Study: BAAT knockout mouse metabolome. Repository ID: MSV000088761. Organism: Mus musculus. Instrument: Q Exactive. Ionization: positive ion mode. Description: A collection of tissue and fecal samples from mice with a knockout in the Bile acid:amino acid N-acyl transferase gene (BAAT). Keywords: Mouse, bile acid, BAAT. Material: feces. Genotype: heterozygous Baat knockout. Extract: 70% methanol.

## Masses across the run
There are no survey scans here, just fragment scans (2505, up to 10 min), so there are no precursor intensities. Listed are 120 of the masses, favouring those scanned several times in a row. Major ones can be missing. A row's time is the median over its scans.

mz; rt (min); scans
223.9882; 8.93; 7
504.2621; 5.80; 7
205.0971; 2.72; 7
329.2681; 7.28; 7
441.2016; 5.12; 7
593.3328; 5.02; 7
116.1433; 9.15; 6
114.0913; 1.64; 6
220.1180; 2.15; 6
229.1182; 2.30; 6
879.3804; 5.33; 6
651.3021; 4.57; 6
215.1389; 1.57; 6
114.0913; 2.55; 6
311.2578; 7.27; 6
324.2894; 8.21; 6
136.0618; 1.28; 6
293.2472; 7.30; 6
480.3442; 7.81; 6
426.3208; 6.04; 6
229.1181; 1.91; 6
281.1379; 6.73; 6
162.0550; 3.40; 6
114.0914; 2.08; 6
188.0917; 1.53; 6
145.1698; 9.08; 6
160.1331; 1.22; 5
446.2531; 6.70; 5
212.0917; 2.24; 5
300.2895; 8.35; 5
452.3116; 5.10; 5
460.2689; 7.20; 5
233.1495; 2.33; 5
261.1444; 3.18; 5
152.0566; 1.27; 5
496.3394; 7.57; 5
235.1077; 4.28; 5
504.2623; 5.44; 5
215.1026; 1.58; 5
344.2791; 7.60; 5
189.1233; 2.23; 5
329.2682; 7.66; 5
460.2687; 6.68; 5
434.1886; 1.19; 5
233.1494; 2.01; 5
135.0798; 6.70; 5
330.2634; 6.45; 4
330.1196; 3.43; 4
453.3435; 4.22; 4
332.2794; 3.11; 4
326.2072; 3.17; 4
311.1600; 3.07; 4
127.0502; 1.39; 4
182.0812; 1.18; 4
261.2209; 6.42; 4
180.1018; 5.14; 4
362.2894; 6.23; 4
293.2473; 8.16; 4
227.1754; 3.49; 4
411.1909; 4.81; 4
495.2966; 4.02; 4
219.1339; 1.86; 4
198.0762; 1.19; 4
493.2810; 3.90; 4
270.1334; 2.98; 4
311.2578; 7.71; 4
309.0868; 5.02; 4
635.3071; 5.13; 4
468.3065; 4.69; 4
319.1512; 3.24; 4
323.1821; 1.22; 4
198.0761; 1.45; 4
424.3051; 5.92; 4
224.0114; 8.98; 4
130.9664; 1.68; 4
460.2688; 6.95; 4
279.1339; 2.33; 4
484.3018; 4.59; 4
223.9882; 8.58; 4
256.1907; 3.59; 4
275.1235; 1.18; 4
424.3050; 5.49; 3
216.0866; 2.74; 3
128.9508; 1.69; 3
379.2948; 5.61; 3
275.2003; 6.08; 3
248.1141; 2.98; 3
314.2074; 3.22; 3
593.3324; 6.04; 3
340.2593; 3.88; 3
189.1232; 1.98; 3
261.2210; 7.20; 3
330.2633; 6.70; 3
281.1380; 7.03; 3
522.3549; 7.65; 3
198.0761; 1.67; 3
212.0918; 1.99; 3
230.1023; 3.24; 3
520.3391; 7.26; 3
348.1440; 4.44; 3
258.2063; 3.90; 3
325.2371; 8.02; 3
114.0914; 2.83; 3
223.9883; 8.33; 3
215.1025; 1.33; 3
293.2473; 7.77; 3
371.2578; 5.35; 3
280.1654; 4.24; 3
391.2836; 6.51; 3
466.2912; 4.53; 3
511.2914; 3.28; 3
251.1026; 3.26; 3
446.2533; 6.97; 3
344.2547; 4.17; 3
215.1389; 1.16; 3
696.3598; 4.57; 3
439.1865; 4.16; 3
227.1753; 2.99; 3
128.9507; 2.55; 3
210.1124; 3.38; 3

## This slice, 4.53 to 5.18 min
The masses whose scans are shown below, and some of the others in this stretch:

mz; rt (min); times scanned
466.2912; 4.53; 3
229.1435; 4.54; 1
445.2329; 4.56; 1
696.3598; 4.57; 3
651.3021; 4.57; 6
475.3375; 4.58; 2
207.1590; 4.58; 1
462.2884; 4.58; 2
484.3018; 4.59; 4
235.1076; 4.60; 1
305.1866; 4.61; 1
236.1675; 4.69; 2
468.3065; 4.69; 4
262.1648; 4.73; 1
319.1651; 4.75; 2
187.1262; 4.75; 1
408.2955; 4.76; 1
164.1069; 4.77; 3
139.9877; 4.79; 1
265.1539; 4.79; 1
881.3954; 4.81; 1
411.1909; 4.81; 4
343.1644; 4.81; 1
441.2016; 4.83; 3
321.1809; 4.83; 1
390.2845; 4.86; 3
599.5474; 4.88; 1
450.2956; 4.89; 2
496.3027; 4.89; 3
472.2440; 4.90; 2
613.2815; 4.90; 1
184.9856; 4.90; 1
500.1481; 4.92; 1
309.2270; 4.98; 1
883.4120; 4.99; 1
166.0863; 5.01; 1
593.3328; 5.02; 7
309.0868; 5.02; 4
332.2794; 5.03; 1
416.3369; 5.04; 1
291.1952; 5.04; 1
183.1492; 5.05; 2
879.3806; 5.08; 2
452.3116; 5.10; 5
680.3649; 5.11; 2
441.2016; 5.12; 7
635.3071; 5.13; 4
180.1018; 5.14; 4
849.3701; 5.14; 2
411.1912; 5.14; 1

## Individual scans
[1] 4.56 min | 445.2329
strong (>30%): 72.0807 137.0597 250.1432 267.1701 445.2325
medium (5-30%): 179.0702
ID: Tentatively JBIR-94, COc1cc(CCC(=O)NCCCCNC(=O)CCc2ccc(O)c(OC)c2)ccc1O (C24H32N2O6, [M+H]+). Confidence 0.69.
Ranked candidates for C24H32N2O6 [M+H]+:
- JBIR-94, COc1cc(CCC(=O)NCCCCNC(=O)CCc2ccc(O)c(OC)c2)ccc1O, p=69%
- other, p=31%
Assigned peaks:
- 72.0807 C4H10N+
- 137.0597 C8H9O2+
- 179.0702 C10H11O3+
- 250.1432 C14H20NO3+ loss of C10H13NO3
- 267.1701 C14H23N2O3+ loss of C10H10O3
- 445.2325 C24H33N2O6+ (precursor)

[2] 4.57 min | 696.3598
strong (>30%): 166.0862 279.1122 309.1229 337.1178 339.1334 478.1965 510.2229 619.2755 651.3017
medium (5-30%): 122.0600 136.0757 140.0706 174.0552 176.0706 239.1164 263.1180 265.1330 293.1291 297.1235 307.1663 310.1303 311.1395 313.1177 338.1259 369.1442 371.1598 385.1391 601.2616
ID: Losses from the precursor: C2H7N to 651.3017. Fragments with one fitting formula: 166.0862 C9H12NO2+, 140.0706 C7H10NO2+, 136.0757 C8H10NO+, 122.0600 C7H8NO+. Formula: undetermined. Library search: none.

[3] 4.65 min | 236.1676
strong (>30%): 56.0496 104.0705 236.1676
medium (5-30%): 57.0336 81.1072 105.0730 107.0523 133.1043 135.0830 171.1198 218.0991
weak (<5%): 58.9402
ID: Ranked ion formulas (unconfirmed): C11H26NO2S+, score 0.83. Top candidate: [M+H]+ of C11H25NO2S. Under C11H26NO2S+: assigned ions: 171.1198 C10H19S+, 135.0830 C6H15OS+, 133.1043 C7H17S+, 107.0523 C4H11OS+, 104.0705 C4H10NO2+, 57.0336 C3H5O+, 56.0496 C3H6N+. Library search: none.

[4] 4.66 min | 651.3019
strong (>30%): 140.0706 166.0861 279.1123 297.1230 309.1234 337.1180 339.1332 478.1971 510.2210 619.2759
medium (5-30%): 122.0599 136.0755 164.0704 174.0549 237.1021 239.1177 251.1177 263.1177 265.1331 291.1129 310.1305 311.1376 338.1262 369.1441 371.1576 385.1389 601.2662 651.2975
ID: C34H43N4O9+; most likely C34H42N4O9 as [M+H]+. No structure assigned. Confidence 0.81.
Ranked candidates for C34H42N4O9 [M+H]+:
- COC(=O)C1C(=O)c2c([nH]c(CC3NC(=O)C(C)=C3CCO)c2C)C1c1[nH]c(CC2NC(=O)C(CCO)=C2C)c(C)c1CCC(=O)O (in silico), p=6%
- COC(=O)C1C(=O)c2c([nH]c(Cc3[nH]c(C=O)c(C)c3CCO)c2C)C1c1[nH]c(CC2NC(=O)C(CO)C2C)c(C)c1CCC(=O)O (in silico), p=4%
- other, p=90%
Assigned peaks:
- 122.0599 C7H8NO+
- 136.0755 C8H10NO+
- 140.0706 C7H10NO2+
- 164.0704 C9H10NO2+
- 166.0861 C9H12NO2+
- 174.0549 C10H8NO2+
- 237.1021 C15H13N2O+
- 239.1177 C15H15N2O+
- 251.1177 C16H15N2O+
- 263.1177 C17H15N2O+
- 265.1331 C17H17N2O+
- 279.1123 C17H15N2O2+
- 291.1129 C18H15N2O2+
- 297.1230 C17H17N2O3+
- 309.1234 C18H17N2O3+
- 310.1305 C18H18N2O3+•
- 337.1180 C19H17N2O4+
- 338.1262 C19H18N2O4+•
- 339.1332 C19H19N2O4+
- 369.1441 C20H21N2O5+
- 371.1576 C17H25NO8+•
- 385.1389 C20H21N2O6+
- 478.1971 C26H28N3O6+ loss of C8H15NO3
- 601.2662 C33H37N4O7+
- 619.2759 C33H39N4O8+ loss of CH4O
- 651.2975 C34H43N4O9+ (precursor)

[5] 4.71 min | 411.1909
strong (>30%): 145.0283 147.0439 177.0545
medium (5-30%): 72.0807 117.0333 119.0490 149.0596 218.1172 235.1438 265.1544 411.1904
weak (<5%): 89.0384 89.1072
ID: [M+H]+ of C23H26N2O5, probably COc1cc(C=CC(=O)NCCCCNC(=O)C=Cc2ccc(O)cc2)ccc1O. Confidence 0.73.
Ranked candidates for C23H26N2O5 [M+H]+:
- COc1cc(C=CC(=O)NCCCCNC(=O)C=Cc2ccc(O)cc2)ccc1O, p=73%
- Coumaroyl feruloylputrescine, COc1cc(C=CC(=O)N(CCCCN)C(=O)C=Cc2ccc(O)cc2)ccc1O, p=4%
- other, p=23%
Assigned peaks:
- 72.0807 C4H10N+
- 89.0384 C7H5+
- 117.0333 C8H5O+
- 119.0490 C8H7O+ (piece *C=Cc1ccc(O)cc1)
- 145.0283 C9H5O2+
- 147.0439 C9H7O2+ coumaroyl acylium
- 149.0596 C9H9O2+
- 177.0545 C10H9O3+ feruloyl acylium
- 218.1172 C13H16NO2+ (piece *CCCCNC(=O)C=Cc1ccc(O)cc1)
- 235.1438 C13H19N2O2+ (piece *NCCCCNC(=O)C=Cc1ccc(O)cc1)
- 265.1544 C14H21N2O3+ loss of C9H6O2
- 411.1904 C23H27N2O5+ (precursor)

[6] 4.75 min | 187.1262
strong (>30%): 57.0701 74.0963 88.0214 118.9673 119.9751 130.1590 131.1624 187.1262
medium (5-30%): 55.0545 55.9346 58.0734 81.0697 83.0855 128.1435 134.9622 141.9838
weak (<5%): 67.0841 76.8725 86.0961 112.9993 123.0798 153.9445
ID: The ion is C9H19N2S+. A better scan would help confirm this. Confidence 0.95.
Assigned peaks:
- 55.0545 C4H7+ loss of C5H12N2S
- 57.0701 C4H9+ loss of C5H10N2S
- 74.0963 C4H12N+ loss of C5H7NS
- 81.0697 C6H9+ loss of C3H10N2S
- 83.0855 C6H11+ loss of C3H8N2S
- 86.0961 C5H12N+ loss of C4H7NS
- 88.0214 C3H6NS+ loss of C6H13N
- 128.1435 C8H18N+ loss of CHNS
- 187.1262 C9H19N2S+ (precursor)

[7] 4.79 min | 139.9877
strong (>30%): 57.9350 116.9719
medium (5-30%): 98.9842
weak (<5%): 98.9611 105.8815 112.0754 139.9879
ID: Reads as inorganic or metal-containing ion. Confidence 0.80.

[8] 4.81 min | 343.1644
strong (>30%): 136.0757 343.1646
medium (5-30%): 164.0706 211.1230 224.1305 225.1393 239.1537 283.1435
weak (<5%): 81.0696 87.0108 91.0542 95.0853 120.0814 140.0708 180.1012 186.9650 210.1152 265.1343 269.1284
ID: Ion formula probably C19H23N2O4+. May be an in-source fragment. Confidence 0.88.
Assigned peaks:
- 81.0696 C6H9+
- 91.0542 C7H7+
- 95.0853 C7H11+
- 120.0814 C8H10N+
- 136.0757 C8H10NO+
- 140.0708 C7H10NO2+
- 164.0706 C9H10NO2+ loss of C10H13NO2
- 180.1012 C10H14NO2+ loss of C9H9NO2
- 210.1152 C14H14N2+•
- 211.1230 C14H15N2+ loss of C5H8O4
- 224.1305 C15H16N2+•
- 225.1393 C15H17N2+ loss of C4H6O4
- 239.1537 C16H19N2+ loss of C3H4O4
- 265.1343 C17H17N2O+ loss of C2H6O3
- 269.1284 C16H17N2O2+ loss of C3H6O2
- 283.1435 C17H19N2O2+ loss of C2H4O2
- 343.1646 C19H23N2O4+ (precursor)

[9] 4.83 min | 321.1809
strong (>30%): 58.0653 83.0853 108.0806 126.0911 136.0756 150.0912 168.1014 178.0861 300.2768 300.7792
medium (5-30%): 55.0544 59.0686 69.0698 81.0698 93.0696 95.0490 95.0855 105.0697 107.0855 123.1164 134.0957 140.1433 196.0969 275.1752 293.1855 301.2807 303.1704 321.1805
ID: C17H25N2O4+; most likely C17H24N2O4 as [M+H]+. No structure assigned. A better scan would help confirm this. Confidence 0.81.
Assigned peaks:
- 55.0544 C4H7+
- 58.0653 C3H8N+
- 69.0698 C5H9+
- 81.0698 C6H9+
- 83.0853 C6H11+
- 93.0696 C7H9+
- 95.0490 C6H7O+
- 95.0855 C7H11+
- 105.0697 C8H9+
- 107.0855 C8H11+
- 108.0806 C7H10N+
- 123.1164 C9H15+ loss of C8H10N2O4
- 126.0911 C7H12NO+ loss of C10H13NO3
- 134.0957 C9H12N+ loss of C8H13NO4
- 136.0756 C8H10NO+ loss of C9H15NO3
- 140.1433 C9H18N+ loss of C8H7NO4
- 150.0912 C9H12NO+ loss of C8H13NO3
- 168.1014 C9H14NO2+ loss of C8H11NO2
- 178.0861 C10H12NO2+ loss of C7H13NO2
- 196.0969 C10H14NO3+ loss of C7H11NO
- 275.1752 C16H23N2O2+ loss of CH2O2
- 293.1855 C16H25N2O3+ loss of CO
- 303.1704 C17H23N2O3+ loss of H2O
- 321.1805 C17H25N2O4+ (precursor)

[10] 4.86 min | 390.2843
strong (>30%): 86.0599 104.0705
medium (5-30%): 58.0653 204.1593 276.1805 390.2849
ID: Ion formula probably C20H40NO6+. A better scan would help confirm this. Confidence 0.70.
Assigned peaks:
- 58.0653 C3H8N+
- 86.0599 C4H8NO+
- 104.0705 C4H10NO2+
- 204.1593 C10H22NO3+ loss of C10H18O3
- 276.1805 C13H26NO5+ loss of C7H14O
- 390.2849 C20H40NO6+ (precursor)

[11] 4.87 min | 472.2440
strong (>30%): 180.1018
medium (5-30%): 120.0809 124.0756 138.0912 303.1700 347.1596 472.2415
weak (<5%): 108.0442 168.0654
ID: Ion formula probably C25H34N3O6+. Another ion of the same compound would help confirm this. Confidence 0.72.
Assigned peaks:
- 108.0442 C6H6NO+
- 120.0809 C8H10N+
- 124.0756 C7H10NO+
- 138.0912 C8H12NO+
- 168.0654 C8H10NO3+
- 180.1018 C10H14NO2+
- 303.1700 C17H23N2O3+ loss of C8H11NO3
- 347.1596 C18H23N2O5+ loss of C7H11NO
- 472.2415 C25H34N3O6+ (precursor)

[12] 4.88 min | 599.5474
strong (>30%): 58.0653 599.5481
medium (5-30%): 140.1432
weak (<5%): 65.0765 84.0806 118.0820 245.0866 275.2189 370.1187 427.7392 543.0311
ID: Ion formula probably C35H67N8+. A better scan would help confirm this. Confidence 0.69.
Ranked candidates for C35H66N8 [M+H]+:
- CC(C)(C)CC(C)(C)Nc1nc2nc(n1)N(C1CC(C)(C)NC(C)(C)C1)CCCCCCN2C1CC(C)(C)NC(C)(C)C1, p=10%
- Cc1nc(NC2CCCCC2)nc(N(CCCCCCN(C)C2CC(C)(C)NC(C)(C)C2)C2CC(C)(C)NC(C)(C)C2)n1, p=6%
- other, p=84%
Assigned peaks:
- 58.0653 C3H8N+
- 84.0806 C5H10N+
- 140.1432 C9H18N+
- 599.5481 C35H67N8+ (precursor)

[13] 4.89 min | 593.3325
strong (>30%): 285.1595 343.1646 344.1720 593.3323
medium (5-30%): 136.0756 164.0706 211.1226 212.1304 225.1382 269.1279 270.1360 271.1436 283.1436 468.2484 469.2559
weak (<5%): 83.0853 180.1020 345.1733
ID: C33H45N4O6+; most likely C33H44N4O6 as [M+H]+. No structure assigned. Confidence 0.74. Likely class: Tetrapyrroles and derivatives.
Ranked candidates for C33H44N4O6 [M+H]+:
- CCC1=C(C)C(CC2=NC(=Cc3[nH]c(CC4NC(=O)C(C)C4CC)c(C)c3CCC(=O)O)C(CCC(=O)O)=C2C)NC1=O (in silico), p=17%
- other, p=83%
Assigned peaks:
- 136.0756 C8H10NO+
- 164.0706 C9H10NO2+
- 180.1020 C10H14NO2+
- 211.1226 C14H15N2+
- 212.1304 C14H16N2+•
- 225.1382 C15H17N2+
- 269.1279 C16H17N2O2+
- 271.1436 C16H19N2O2+
- 283.1436 C17H19N2O2+
- 285.1595 C17H21N2O2+
- 343.1646 C19H23N2O4+
- 344.1720 C19H24N2O4+•
- 468.2484 C26H34N3O5+ loss of C7H11NO
- 593.3323 C33H45N4O6+ (precursor)

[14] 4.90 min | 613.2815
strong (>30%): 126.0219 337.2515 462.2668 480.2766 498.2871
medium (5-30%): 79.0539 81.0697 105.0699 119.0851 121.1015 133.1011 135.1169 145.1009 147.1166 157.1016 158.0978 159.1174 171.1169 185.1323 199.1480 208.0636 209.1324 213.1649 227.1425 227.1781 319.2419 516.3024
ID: The ion is C26H49N2O10S2+.

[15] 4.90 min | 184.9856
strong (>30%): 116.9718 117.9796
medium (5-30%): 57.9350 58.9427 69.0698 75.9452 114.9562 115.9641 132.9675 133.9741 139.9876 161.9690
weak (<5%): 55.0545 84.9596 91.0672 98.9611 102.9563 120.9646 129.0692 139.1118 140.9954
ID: Reads as inorganic or metal-containing ion. Confidence 0.80.

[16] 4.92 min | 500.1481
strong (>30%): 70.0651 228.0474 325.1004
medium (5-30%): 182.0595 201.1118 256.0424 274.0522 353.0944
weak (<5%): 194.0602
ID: Fragments with one fitting formula: 70.0651 C4H8N+. Possible markers: 70.0651 (proline immonium). Ranked ion formulas (unconfirmed): C24H26N3O7S+, score 0.45. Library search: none.

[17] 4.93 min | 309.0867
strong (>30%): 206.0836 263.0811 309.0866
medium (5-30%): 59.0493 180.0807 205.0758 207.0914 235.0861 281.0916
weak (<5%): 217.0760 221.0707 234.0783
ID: [M+H]+ of C17H12N2O4, probably Flazin, O=C(O)c1cc2c([nH]c3ccccc32)c(-c2ccc(CO)o2)n1. Confidence 0.70.
Ranked candidates for C17H12N2O4 [M+H]+:
- Flazin, O=C(O)c1cc2c([nH]c3ccccc32)c(-c2ccc(CO)o2)n1, p=70%
- other, p=30%
Assigned peaks:
- 180.0807 C13H10N+ loss of C4H3NO4
- 205.0758 C14H9N2+ loss of C3H4O4
- 206.0836 C14H10N2+•
- 207.0914 C14H11N2+ loss of C3H2O4
- 235.0861 C15H11N2O+ loss of C2H2O3
- 263.0811 C16H11N2O2+ loss of CH2O2
- 281.0916 C16H13N2O3+ loss of CO
- 309.0866 C17H13N2O4+ (precursor)

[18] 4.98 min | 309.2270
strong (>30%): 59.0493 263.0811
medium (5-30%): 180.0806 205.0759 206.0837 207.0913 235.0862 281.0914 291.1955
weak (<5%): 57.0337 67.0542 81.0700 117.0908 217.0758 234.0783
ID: Ion formula probably C15H33O6+. Some main peaks are unassigned, so the spectrum may be mixed.

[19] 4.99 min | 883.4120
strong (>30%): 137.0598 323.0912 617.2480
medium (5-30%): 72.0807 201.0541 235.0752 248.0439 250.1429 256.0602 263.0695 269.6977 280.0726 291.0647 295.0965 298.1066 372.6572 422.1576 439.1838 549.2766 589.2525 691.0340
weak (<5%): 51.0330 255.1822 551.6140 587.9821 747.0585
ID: Fragments with one fitting formula: 137.0598 C8H9O2+, 72.0807 C4H10N+. Formula: undetermined. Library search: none.

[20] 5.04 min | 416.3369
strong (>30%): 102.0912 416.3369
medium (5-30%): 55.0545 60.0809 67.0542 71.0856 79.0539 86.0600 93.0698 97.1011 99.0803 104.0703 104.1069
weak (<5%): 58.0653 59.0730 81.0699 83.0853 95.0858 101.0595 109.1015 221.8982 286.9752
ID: Ion formula probably C23H46NO5+. Confidence 0.85.
Assigned peaks:
- 55.0545 C4H7+
- 58.0653 C3H8N+
- 60.0809 C3H10N+
- 67.0542 C5H7+
- 71.0856 C5H11+
- 79.0539 C6H7+
- 81.0699 C6H9+
- 83.0853 C6H11+
- 86.0600 C4H8NO+
- 93.0698 C7H9+
- 95.0858 C7H11+
- 97.1011 C7H13+
- 99.0803 C6H11O+
- 101.0595 C5H9O2+
- 102.0912 C5H12NO+
- 104.0703 C4H10NO2+
- 104.1069 C5H14NO+
- 109.1015 C8H13+
- 416.3369 C23H46NO5+ (precursor)

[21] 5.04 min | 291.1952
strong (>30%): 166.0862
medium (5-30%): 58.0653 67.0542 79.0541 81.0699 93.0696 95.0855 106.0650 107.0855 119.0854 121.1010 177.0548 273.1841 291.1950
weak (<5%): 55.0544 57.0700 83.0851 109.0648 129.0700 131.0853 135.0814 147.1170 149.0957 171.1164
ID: The ion is C18H27O3+. Some main peaks are unassigned, so the spectrum may be mixed.

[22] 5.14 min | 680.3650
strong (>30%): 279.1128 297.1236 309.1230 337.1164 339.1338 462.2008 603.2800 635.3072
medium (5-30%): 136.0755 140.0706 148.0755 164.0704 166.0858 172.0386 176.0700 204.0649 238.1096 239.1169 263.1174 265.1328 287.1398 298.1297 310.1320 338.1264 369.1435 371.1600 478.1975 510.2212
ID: Losses from the precursor: C2H7N to 635.3072. Fragments with one fitting formula: 140.0706 C7H10NO2+, 136.0755 C8H10NO+. Formula: undetermined. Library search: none.

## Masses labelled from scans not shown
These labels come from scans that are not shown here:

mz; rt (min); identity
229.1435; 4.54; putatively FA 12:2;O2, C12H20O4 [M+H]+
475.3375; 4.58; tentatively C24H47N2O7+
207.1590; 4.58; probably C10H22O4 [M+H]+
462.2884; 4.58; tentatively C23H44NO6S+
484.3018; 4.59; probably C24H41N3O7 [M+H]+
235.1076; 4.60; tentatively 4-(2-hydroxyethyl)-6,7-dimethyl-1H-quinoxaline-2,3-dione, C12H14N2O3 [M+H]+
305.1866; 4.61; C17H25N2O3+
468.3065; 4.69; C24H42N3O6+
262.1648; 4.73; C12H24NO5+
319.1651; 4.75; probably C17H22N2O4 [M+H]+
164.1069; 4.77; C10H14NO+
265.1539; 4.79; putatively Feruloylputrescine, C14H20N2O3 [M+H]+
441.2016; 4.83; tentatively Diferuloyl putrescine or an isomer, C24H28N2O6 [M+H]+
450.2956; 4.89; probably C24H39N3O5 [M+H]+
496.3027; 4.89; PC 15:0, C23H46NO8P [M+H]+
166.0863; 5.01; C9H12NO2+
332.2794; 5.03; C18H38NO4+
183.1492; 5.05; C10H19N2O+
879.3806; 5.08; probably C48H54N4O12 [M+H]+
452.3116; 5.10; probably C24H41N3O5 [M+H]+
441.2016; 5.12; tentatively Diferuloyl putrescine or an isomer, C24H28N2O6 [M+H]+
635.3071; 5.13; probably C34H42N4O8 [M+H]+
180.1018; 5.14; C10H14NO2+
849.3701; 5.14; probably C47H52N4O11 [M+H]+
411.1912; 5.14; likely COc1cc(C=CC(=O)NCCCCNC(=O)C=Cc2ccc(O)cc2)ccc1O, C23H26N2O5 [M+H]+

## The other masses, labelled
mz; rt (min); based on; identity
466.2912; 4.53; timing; probably [M+H-H2O]+ of the molecule that gives 484.3018 (C24H41N3O7)
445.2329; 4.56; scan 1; tentatively JBIR-94, C24H32N2O6 [M+H]+
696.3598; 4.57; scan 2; unassigned
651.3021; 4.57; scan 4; probably C34H42N4O9 [M+H]+
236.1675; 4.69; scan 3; unassigned
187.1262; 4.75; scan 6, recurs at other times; probably C9H19N2S+ (perhaps background, or a peak's tail)
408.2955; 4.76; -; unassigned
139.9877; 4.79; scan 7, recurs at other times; probably an inorganic or metal-containing ion (perhaps background, or a peak's tail)
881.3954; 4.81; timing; probably [2M+H]+ of the molecule that gives 441.2016 (tentatively Diferuloyl putrescine or an isomer)
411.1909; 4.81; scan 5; likely COc1cc(C=CC(=O)NCCCCNC(=O)C=Cc2ccc(O)cc2)ccc1O, C23H26N2O5 [M+H]+
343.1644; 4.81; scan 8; tentatively C19H23N2O4+
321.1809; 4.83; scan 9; probably C17H24N2O4 [M+H]+
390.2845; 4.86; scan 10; tentatively C20H40NO6+
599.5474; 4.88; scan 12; tentatively C35H67N8+
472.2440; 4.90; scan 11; tentatively C25H34N3O6+
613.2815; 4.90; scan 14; probably C26H49N2O10S2+
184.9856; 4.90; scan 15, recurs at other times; probably an inorganic or metal-containing ion (perhaps background, or a peak's tail)
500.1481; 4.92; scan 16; unassigned
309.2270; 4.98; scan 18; tentatively C15H33O6+ (the spectrum may be mixed)
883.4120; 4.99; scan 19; unassigned
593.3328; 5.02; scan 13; probably C33H44N4O6 [M+H]+
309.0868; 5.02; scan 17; likely Flazin, C17H12N2O4 [M+H]+
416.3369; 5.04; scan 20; tentatively C23H46NO5+
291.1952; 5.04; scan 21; probably C18H27O3+ (the spectrum may be mixed)
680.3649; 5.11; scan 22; unassigned

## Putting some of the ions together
- At 4.59 min, 2 masses probably come from one molecule, C24H41N3O7: 484.3018 [M+H]+ and 466.2912 [M+H-H2O]+.
- At 4.83 min, 2 masses probably come from one molecule, tentatively Diferuloyl putrescine or an isomer (C24H28N2O6): 441.2016 [M+H]+ and 881.3954 [2M+H]+.